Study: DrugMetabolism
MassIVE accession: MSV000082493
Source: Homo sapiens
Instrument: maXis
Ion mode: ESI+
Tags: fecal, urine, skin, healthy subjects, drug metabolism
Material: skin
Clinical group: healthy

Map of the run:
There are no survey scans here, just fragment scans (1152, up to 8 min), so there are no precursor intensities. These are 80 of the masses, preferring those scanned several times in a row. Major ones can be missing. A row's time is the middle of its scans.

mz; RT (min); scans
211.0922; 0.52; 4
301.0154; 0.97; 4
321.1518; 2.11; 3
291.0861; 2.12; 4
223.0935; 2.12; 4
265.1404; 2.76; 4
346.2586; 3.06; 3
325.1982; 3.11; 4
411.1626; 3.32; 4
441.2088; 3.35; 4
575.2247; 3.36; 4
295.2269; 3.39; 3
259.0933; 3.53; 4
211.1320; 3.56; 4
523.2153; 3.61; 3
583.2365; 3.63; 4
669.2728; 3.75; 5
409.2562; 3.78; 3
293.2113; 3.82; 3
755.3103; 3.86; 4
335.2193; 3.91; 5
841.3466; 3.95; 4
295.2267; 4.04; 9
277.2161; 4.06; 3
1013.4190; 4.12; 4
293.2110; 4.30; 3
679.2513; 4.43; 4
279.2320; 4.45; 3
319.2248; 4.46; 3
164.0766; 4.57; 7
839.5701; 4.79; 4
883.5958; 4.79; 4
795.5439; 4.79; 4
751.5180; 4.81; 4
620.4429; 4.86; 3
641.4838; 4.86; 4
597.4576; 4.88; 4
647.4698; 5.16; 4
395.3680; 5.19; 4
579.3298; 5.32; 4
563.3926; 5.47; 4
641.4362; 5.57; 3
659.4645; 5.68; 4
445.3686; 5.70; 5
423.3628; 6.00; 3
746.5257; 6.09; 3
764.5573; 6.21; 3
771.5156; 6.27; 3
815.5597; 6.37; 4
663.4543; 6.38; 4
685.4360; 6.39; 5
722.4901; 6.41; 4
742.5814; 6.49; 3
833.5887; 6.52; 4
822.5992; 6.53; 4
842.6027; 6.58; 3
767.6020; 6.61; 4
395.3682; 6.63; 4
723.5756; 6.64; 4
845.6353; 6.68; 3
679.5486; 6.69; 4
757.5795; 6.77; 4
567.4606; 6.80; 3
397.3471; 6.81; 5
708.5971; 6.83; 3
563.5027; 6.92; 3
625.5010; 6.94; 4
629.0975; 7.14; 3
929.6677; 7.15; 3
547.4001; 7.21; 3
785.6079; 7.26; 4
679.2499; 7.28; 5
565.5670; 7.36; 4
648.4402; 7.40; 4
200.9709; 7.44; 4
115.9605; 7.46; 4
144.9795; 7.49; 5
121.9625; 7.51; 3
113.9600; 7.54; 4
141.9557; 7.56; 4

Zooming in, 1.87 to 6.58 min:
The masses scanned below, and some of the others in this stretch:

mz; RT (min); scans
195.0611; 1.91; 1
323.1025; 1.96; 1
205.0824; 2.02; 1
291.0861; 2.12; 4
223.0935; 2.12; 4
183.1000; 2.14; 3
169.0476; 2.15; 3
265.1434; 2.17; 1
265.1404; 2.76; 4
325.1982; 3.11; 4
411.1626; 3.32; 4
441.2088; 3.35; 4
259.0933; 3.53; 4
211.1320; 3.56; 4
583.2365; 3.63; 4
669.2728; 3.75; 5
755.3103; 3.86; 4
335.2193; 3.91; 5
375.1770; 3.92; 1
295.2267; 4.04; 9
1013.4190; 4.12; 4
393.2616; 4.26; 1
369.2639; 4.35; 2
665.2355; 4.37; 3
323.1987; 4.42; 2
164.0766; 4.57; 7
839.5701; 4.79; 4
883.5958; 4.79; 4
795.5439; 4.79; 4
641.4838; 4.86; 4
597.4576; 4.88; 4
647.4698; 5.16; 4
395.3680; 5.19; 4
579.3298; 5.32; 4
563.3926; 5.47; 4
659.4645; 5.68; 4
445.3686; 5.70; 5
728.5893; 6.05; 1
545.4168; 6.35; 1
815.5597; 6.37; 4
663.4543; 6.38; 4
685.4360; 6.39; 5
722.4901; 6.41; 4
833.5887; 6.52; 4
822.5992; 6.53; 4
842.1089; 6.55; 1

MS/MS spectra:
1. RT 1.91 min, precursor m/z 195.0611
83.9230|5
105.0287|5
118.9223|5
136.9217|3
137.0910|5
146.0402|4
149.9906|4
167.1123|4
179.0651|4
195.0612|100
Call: Tentative composition C8H12NaO4+. A better scan would help confirm this.

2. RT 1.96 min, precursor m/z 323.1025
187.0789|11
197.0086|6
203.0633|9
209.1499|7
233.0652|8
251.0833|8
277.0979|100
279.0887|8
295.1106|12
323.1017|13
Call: Precursor loses CH2O2 to 277.0979. Tentative formulas, best first: C15H19N2O4S+, score 0.20. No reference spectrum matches.

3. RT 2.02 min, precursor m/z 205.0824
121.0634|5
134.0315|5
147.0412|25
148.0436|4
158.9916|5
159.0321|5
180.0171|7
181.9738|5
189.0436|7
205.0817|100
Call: Tentative composition C10H14NaO3+. A better scan would help confirm this.

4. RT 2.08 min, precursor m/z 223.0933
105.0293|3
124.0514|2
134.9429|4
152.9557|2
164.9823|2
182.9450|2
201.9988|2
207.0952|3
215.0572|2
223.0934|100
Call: Tentative composition C10H16NaO4+. A better scan would help confirm this.

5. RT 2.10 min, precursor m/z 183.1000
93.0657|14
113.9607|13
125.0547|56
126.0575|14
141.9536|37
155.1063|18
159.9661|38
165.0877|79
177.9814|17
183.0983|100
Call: Precursor loses H2O to 165.0877. No formula scored well. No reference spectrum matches.

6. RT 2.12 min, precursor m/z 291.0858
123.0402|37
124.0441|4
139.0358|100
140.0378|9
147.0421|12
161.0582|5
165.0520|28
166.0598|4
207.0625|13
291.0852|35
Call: The ion is C15H15O6+. A better scan would help confirm this. Some main peaks are unassigned, so the spectrum may be mixed.

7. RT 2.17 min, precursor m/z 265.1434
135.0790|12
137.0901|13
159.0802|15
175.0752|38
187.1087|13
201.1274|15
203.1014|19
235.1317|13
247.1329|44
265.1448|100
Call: C15H21O4+; most likely C15H20O4 as [M+H]+. No structure assigned.

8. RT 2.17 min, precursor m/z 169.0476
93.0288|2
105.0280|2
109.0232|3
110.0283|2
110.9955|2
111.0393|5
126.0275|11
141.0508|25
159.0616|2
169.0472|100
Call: Tentative composition C8H9O4+. A better scan would help confirm this.

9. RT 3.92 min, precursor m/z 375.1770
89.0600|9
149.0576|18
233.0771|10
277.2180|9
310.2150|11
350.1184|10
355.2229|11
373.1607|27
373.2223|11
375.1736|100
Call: Fragments with one fitting formula: 89.0600 C4H9O2+. No formula scored well. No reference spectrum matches.

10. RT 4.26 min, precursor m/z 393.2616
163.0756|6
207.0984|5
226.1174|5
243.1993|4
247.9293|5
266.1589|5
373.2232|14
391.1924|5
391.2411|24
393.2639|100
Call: No formula scored well. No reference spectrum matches.

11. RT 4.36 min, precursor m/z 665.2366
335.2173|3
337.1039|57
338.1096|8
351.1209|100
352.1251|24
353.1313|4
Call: Tentative formulas, best first: C39H37O10+, score 0.23. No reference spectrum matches.

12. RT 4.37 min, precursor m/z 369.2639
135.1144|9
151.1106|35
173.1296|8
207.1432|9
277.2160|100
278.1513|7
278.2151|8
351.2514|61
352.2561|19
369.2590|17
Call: C21H37O5+; most likely C21H36O5 as [M+H]+. No structure assigned.
Peak assignments: 151.1106 C10H15O+ | 277.2160 C18H29O2+ (C3H8O3 lost) | 351.2514 C21H35O4+ (H2O lost) | 369.2590 C21H37O5+ (precursor)

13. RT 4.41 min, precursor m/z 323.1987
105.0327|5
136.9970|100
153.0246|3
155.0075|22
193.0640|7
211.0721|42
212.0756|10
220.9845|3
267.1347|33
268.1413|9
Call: Tentative composition C15H32O5P+. A better scan would help confirm this. Some main peaks are unassigned, so the spectrum may be mixed.

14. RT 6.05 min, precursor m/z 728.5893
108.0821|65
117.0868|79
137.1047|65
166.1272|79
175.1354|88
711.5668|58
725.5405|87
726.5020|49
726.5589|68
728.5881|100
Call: The ion is C38H82NO11+. A better scan would help confirm this.

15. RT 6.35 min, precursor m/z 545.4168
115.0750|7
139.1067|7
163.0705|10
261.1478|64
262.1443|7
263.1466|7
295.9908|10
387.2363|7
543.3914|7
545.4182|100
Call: Tentative formulas, best first: C29H57N2O7+, score 0.10. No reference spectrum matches.

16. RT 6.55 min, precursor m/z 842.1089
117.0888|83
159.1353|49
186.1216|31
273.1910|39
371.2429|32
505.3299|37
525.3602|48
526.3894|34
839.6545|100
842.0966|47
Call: No formula scored well. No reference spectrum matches.

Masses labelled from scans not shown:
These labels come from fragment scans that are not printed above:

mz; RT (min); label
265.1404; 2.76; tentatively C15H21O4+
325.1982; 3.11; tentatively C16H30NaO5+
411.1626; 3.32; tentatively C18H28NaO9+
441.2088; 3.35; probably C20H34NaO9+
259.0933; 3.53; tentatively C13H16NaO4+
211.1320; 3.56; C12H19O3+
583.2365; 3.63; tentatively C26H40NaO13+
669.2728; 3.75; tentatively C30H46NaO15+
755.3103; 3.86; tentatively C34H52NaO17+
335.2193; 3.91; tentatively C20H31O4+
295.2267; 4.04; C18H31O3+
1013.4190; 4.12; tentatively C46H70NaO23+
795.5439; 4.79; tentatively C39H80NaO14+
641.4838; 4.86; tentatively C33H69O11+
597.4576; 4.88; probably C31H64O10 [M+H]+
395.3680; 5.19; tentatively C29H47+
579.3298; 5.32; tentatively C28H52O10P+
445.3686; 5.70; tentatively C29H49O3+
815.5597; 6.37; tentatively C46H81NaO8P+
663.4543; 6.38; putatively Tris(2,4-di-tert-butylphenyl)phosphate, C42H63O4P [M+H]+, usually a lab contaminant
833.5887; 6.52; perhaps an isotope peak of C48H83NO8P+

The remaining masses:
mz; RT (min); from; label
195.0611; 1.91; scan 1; tentatively C8H12NaO4+
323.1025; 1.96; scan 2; unassigned
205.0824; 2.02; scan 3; tentatively C10H14NaO3+
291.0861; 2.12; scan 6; probably C15H15O6+ (the spectrum may be mixed)
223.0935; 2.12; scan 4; tentatively C10H16NaO4+
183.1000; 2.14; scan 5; unassigned
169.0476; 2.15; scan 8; tentatively C8H9O4+
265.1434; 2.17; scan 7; probably C15H20O4 [M+H]+
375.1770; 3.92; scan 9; unassigned
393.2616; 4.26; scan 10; unassigned
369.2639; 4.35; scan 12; probably C21H36O5 [M+H]+
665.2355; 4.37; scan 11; unassigned
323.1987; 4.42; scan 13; tentatively C15H32O5P+ (the spectrum may be mixed)
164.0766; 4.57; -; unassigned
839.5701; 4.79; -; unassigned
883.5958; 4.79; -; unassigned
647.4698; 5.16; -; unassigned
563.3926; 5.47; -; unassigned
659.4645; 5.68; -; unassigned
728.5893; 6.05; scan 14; probably C38H82NO11+
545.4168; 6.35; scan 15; unassigned
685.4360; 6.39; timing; probably [M+Na]+ of the molecule that gives 663.4543 (putatively Tris(2,4-di-tert-butylphenyl)phosphate), usually a lab contaminant
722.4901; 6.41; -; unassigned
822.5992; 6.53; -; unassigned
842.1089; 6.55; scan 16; unassigned

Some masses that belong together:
- At 6.38 min, 2 masses probably come from one molecule, putatively Tris(2,4-di-tert-butylphenyl)phosphate (C42H63O4P), usually a lab contaminant: 663.4543 [M+H]+ and 685.4360 [M+Na]+.